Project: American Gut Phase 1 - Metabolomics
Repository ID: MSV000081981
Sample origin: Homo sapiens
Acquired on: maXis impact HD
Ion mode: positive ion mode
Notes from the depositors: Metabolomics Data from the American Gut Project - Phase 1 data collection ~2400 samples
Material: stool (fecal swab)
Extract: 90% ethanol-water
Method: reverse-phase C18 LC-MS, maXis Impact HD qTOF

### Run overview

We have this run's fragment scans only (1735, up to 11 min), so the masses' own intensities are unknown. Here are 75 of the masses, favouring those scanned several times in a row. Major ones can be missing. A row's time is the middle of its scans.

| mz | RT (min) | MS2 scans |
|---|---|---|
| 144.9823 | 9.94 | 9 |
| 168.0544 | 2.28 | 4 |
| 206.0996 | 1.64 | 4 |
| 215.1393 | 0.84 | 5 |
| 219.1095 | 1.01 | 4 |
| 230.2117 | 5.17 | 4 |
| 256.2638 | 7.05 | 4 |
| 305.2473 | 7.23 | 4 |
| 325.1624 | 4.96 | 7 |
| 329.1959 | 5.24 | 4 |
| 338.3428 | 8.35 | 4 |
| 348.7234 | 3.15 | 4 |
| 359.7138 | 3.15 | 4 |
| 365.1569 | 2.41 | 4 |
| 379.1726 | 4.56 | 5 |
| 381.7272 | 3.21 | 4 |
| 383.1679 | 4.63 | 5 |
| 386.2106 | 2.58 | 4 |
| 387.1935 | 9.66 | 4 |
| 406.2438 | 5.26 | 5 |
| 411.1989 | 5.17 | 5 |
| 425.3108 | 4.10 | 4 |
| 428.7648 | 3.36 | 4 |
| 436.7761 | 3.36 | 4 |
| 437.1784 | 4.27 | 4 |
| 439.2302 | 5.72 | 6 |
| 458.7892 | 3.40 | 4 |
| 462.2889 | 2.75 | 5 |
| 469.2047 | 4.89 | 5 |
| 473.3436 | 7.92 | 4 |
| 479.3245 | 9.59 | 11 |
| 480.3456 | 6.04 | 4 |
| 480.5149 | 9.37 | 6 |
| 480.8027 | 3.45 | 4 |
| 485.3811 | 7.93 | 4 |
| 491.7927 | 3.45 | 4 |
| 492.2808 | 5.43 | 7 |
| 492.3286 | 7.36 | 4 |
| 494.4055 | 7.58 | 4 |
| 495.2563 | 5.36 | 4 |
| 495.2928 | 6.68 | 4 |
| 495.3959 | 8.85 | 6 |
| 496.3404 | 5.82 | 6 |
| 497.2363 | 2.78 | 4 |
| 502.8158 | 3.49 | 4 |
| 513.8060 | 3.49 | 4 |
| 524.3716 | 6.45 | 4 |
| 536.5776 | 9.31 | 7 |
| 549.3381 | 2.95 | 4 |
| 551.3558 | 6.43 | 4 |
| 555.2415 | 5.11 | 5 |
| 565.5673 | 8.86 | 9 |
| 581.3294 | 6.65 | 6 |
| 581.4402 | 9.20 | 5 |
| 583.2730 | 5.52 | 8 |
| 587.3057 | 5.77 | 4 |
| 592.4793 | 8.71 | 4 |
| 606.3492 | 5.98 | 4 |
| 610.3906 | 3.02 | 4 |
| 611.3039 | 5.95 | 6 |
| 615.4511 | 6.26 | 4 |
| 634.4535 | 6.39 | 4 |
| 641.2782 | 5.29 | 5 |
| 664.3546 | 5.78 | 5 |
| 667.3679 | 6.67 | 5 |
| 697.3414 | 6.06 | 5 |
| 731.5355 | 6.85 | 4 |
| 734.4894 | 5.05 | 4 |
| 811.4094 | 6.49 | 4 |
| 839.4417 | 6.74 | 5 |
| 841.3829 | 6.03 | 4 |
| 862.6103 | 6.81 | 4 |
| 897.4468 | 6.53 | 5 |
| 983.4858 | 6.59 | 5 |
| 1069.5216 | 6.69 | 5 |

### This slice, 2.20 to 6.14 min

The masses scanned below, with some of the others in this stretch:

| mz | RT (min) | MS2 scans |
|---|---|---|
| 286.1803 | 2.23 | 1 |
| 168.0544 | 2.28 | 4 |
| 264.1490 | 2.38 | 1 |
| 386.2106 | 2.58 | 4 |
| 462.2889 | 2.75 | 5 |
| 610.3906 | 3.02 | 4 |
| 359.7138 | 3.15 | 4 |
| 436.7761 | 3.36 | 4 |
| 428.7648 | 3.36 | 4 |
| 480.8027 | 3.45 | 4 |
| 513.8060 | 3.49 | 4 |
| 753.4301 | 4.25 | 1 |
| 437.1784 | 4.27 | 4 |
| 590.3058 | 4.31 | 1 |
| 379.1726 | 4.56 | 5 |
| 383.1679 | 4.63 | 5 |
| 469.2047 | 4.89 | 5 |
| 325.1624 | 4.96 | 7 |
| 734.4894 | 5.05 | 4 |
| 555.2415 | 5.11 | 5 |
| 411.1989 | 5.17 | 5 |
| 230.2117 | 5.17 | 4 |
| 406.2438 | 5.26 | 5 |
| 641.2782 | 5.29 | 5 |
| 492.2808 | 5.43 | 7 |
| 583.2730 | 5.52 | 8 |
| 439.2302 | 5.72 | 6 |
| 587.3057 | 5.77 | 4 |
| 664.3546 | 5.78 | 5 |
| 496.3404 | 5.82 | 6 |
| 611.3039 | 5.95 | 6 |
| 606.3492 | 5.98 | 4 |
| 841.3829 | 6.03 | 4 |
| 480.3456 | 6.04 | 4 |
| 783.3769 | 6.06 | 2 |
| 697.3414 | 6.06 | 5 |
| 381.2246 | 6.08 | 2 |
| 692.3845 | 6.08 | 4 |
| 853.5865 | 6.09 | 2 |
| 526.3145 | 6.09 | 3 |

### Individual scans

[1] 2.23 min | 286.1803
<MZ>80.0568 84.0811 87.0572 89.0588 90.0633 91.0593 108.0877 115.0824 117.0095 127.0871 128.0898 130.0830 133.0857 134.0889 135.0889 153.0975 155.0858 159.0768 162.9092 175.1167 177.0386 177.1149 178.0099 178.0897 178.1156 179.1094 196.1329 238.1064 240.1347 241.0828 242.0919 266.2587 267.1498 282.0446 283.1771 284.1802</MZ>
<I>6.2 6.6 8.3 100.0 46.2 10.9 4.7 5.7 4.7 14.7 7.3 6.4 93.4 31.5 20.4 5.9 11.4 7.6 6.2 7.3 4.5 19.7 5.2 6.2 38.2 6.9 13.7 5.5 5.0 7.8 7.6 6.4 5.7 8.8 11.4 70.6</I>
By mass alone: 155.0858 C12H11+, 89.0588 C4H9O2+, 84.0811 C5H10N+. No confident formula. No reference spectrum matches.

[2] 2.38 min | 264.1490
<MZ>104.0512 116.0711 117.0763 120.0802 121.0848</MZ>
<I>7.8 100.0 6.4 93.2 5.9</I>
By mass alone: 120.0802 C8H10N+, 116.0711 C5H10NO2+. No confident formula. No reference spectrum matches.

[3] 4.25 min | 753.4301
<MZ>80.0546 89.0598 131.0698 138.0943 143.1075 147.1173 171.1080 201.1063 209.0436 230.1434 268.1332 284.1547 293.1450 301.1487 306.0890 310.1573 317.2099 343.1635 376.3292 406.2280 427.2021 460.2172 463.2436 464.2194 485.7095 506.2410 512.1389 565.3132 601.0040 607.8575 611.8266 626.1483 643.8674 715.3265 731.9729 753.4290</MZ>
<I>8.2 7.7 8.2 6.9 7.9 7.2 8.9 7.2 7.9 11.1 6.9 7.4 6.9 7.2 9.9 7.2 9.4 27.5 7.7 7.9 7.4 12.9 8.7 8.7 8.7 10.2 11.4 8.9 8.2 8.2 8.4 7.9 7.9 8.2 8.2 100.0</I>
By mass alone: 147.1173 C11H15+, 143.1075 C8H15O2+, 89.0598 C4H9O2+. No confident formula. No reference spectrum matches.

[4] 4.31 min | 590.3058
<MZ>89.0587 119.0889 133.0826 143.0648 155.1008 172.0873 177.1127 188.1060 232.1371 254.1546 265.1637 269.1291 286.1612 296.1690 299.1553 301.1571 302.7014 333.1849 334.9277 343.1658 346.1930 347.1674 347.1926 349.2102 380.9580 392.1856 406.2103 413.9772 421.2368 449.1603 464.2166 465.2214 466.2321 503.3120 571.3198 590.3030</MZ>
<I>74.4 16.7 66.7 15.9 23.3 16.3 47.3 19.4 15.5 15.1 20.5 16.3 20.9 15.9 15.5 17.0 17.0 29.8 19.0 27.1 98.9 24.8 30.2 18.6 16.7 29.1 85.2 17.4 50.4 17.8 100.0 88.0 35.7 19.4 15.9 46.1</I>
Tentative composition C33H41N4O6+. What was isolated is the M+1 isotope of that ion. (p = 0.62)

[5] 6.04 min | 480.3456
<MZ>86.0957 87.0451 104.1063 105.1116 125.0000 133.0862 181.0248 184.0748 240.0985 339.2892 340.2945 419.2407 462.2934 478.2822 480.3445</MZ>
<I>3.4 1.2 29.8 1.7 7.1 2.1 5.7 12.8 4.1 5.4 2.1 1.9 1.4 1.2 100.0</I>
Tentatively the lipid LPC O-16:1 (C24H50NO6P, [M+H]+). A better scan would help confirm this. (p = 0.54).
Annotated peaks:
86.0957: C5H12N+
104.1063: C5H14NO+
125.0000: C2H6O4P+
181.0248: C5H10O5P+
240.0985: C8H19NO5P+
339.2892: C21H39O3+
480.3445: C24H51NO6P+ precursor

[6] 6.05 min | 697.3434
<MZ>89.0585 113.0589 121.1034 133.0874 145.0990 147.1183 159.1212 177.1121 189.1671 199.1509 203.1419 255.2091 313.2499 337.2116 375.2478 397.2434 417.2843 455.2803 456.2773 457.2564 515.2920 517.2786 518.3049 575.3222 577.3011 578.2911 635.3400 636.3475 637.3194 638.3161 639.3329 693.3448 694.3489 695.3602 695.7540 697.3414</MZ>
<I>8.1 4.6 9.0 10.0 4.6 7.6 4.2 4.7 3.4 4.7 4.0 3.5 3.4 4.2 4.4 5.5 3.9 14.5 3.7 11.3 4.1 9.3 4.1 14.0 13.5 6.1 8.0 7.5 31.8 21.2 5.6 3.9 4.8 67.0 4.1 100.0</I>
Tentative composition C33H54NaO14+. A better scan would help confirm this.

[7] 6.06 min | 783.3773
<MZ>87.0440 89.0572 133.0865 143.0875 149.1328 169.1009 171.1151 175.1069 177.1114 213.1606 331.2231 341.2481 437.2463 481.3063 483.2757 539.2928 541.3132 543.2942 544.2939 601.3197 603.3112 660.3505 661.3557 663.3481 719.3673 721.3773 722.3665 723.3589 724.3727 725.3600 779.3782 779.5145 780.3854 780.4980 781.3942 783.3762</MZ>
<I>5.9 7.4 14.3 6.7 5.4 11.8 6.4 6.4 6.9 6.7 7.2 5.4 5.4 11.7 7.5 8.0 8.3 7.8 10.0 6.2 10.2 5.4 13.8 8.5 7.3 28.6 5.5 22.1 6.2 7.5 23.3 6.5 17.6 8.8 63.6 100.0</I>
Neutral losses: C2H4O2 to 723.3589, C6H12O6 to 603.3112. By mass alone: 169.1009 C13H13+, 149.1328 C11H17+, 87.0440 C4H7O2+. No confident formula. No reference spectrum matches.

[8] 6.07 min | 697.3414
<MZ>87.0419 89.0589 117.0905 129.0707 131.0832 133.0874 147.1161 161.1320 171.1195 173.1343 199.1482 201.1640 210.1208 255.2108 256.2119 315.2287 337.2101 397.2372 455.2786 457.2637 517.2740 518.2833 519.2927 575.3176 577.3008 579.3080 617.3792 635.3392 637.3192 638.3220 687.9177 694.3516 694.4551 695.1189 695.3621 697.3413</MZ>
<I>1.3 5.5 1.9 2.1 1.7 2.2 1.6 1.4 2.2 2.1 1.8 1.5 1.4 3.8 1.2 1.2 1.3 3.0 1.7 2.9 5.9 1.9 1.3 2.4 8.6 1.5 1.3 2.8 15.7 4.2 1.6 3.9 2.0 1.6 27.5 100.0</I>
Tentative composition C33H54NaO14+. A better scan would help confirm this. (p = 0.76).
Annotated peaks:
89.0589: C4H9O2+
117.0905: C6H13O2+
129.0707: C10H9+
147.1161: C11H15+
161.1320: C12H17+
199.1482: C15H19+
201.1640: C15H21+
255.2108: C19H27+
315.2287: C19H32NaO2+
455.2786: C26H40NaO5+
457.2637: C20H41O11+
517.2740: C27H42NaO8+
635.3392: C32H52NaO11+ (loss of CH2O3)
637.3192: C31H50NaO12+ (loss of C2H4O2)
697.3413: C33H54NaO14+ precursor

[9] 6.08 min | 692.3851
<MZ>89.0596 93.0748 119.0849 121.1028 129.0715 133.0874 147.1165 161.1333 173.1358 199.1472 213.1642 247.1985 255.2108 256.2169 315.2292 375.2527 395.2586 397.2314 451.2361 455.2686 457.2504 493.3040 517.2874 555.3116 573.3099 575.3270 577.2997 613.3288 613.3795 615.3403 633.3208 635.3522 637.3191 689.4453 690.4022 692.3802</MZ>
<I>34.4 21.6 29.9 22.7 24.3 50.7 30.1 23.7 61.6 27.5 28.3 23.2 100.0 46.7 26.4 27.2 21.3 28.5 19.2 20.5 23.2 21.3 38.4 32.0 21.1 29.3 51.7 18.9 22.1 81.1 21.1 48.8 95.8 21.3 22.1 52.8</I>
Tentative composition C33H58NO14+. A better scan would help confirm this. (p = 0.79).
Annotated peaks:
89.0596: C4H9O2+
119.0849: C9H11+
147.1165: C11H15+
161.1333: C12H17+
199.1472: C15H19+
213.1642: C16H21+
255.2108: C19H27+
375.2527: C23H35O4+
493.3040: C27H43NO7+•
573.3099: C25H49O14+
575.3270: C25H51O14+
577.2997: C31H45O10+
615.3403: C31H51O12+ (loss of C2H7NO2)
635.3522: C30H53NO13+•
692.3802: C33H58NO14+ precursor

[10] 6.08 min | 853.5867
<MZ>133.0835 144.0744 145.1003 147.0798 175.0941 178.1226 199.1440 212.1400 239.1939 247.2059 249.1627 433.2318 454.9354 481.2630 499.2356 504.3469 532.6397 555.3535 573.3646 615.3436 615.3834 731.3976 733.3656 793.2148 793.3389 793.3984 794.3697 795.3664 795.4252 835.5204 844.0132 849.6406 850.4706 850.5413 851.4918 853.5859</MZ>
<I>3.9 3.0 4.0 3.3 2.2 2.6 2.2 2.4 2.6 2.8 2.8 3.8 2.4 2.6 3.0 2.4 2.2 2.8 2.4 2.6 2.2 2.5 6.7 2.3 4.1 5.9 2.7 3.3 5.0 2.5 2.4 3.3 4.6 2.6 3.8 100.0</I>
Tentative composition C42H86NaO15+. Another ion of the same compound would help confirm this.

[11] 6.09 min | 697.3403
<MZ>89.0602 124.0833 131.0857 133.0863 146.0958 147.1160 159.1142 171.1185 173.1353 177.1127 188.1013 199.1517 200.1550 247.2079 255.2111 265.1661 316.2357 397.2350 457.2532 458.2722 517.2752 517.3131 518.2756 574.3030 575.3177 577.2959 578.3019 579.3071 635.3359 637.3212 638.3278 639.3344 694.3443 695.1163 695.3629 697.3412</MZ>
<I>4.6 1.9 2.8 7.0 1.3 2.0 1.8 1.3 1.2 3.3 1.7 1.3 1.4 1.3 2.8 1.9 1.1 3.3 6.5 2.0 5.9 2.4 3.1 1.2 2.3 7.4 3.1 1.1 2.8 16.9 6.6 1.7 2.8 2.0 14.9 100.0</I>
Tentative composition C33H54NaO14+. A better scan would help confirm this. (p = 0.76).
Annotated peaks:
89.0602: C4H9O2+
131.0857: C10H11+
147.1160: C11H15+
177.1127: C8H17O4+
255.2111: C19H27+
397.2350: C23H34NaO4+
457.2532: C25H38NaO6+
517.2752: C27H42NaO8+
577.2959: C29H46NaO10+
635.3359: C32H52NaO11+ (loss of CH2O3)
697.3412: C33H54NaO14+ precursor

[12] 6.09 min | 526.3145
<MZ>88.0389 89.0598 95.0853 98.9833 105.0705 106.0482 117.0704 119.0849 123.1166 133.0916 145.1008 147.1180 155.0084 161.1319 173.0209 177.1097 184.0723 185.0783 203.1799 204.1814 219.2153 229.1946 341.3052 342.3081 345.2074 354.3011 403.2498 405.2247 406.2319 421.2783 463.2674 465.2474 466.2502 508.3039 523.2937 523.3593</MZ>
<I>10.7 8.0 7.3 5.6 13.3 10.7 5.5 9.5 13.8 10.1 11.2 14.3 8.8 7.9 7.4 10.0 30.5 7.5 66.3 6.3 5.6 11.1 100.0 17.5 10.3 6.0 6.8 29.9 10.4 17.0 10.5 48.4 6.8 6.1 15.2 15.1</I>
Probably LPS 18:0, C24H48NO9P, as [M+H]+. (p = 0.86).
Annotated peaks:
88.0389: C3H6NO2+
89.0598: C4H9O2+
95.0853: C7H11+
98.9833: H4O4P+
105.0705: C8H9+
117.0704: C9H9+
119.0849: C9H11+
123.1166: C9H15+
145.1008: C11H13+
161.1319: C12H17+
173.0209: C3H10O6P+
184.0723: C5H15NO4P+
203.1799: C15H23+
229.1946: C17H25+
341.3052: C21H41O3+
345.2074: C21H29O4+
354.3011: C21H40NO3+
405.2247: C16H38O9P+
508.3039: C24H47NO8P+ (loss of H2O)

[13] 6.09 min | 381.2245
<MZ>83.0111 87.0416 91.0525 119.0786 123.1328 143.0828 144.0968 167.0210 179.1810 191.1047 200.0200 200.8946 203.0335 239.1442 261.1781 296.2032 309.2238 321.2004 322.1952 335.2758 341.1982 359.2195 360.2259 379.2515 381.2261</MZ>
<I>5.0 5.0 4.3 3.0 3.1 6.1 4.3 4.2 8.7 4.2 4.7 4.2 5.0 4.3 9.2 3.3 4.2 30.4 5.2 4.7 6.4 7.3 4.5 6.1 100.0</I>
Tentative composition C19H34NaO6+. A better scan would help confirm this.

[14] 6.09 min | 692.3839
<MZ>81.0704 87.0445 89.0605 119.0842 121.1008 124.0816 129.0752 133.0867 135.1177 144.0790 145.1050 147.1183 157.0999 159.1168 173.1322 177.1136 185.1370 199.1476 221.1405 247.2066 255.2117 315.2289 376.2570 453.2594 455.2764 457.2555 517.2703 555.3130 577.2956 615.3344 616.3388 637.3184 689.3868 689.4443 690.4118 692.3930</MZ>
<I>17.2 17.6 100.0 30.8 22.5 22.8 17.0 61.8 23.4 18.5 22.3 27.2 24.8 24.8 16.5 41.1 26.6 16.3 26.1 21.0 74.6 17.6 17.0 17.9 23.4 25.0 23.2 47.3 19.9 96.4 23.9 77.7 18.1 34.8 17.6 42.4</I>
Tentative composition C33H58NO14+. (p = 0.65).
Annotated peaks:
81.0704: C6H9+
87.0445: C4H7O2+
89.0605: C4H9O2+
121.1008: C9H13+
135.1177: C10H15+
159.1168: C12H15+
173.1322: C13H17+
199.1476: C15H19+
221.1405: C13H19NO2+•
247.2066: C17H27O+
255.2117: C19H27+
555.3130: C29H47O10+
615.3344: C31H51O12+ (loss of C2H7NO2)
692.3930: C33H58NO14+ precursor

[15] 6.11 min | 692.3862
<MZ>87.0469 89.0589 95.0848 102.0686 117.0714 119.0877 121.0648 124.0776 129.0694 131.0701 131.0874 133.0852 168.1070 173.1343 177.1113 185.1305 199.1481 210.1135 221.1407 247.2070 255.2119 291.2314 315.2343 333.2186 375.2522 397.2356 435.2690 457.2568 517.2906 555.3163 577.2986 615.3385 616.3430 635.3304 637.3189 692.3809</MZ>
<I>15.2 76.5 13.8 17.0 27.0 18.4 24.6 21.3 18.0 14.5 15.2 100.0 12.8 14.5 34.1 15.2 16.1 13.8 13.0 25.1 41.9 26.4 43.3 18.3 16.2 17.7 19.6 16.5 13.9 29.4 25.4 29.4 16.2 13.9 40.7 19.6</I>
Tentative composition C33H58NO14+. A better scan would help confirm this. (p = 0.81).
Annotated peaks:
89.0589: C4H9O2+
95.0848: C7H11+
121.0648: C8H9O+
129.0694: C10H9+
131.0701: C6H11O3+
177.1113: C8H17O4+
199.1481: C15H19+
210.1135: C11H16NO3+
221.1407: C13H19NO2+•
247.2070: C17H27O+
255.2119: C19H27+
291.2314: C19H31O2+
375.2522: C23H35O4+
517.2906: C25H43NO10+•
555.3163: C29H47O10+
577.2986: C31H45O10+
615.3385: C31H51O12+ (loss of C2H7NO2)
616.3430: C31H52O12+•
692.3809: C33H58NO14+ precursor

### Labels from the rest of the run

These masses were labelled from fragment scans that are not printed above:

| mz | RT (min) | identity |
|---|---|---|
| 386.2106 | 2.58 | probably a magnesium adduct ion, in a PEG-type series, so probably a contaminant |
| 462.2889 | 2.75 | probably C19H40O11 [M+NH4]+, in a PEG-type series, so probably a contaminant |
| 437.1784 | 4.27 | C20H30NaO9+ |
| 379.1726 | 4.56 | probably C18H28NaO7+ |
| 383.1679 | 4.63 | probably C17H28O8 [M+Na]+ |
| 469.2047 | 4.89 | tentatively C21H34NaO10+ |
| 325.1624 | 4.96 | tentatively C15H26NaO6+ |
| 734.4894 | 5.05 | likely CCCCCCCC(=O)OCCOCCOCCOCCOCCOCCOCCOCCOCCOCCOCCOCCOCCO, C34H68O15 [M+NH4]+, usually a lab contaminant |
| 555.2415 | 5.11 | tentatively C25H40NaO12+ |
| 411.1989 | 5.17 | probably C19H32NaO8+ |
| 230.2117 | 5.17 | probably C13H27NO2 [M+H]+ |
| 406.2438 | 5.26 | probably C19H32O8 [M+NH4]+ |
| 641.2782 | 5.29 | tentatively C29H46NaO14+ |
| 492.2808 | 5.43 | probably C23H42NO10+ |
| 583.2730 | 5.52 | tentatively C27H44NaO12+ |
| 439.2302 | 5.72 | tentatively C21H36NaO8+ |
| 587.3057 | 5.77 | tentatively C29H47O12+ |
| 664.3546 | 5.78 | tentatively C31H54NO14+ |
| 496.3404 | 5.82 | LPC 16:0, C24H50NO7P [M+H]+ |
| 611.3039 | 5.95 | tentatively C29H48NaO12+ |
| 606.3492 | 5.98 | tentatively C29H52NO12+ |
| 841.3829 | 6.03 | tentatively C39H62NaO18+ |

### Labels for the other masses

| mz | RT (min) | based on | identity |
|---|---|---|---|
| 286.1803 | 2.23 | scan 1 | unassigned |
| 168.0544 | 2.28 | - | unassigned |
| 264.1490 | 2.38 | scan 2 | unassigned |
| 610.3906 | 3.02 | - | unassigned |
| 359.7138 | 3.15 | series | probably an ethoxylated polymer, one of a series 44.026 Da apart in neutral mass |
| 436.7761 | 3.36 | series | probably an ethoxylated polymer, one of a series 44.026 Da apart in neutral mass |
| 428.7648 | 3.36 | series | probably an ethoxylated polymer, one of a series 44.026 Da apart in neutral mass |
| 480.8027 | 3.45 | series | probably an ethoxylated polymer, one of a series 44.026 Da apart in neutral mass |
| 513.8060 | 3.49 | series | probably an ethoxylated polymer, one of a series 44.026 Da apart in neutral mass |
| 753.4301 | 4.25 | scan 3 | unassigned |
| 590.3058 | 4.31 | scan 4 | perhaps an isotope peak of C33H41N4O6+ |
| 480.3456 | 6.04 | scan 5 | tentatively LPC O-16:1, C24H50NO6P [M+H]+ |
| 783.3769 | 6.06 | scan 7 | unassigned |
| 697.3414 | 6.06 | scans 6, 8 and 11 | tentatively C33H54NaO14+ |
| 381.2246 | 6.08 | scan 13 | tentatively C19H34NaO6+ |
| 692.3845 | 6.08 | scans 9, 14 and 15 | tentatively C33H58NO14+ |
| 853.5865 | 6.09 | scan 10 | tentatively C42H86NaO15+ |
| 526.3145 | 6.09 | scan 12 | likely LPS 18:0, C24H48NO9P [M+H]+ |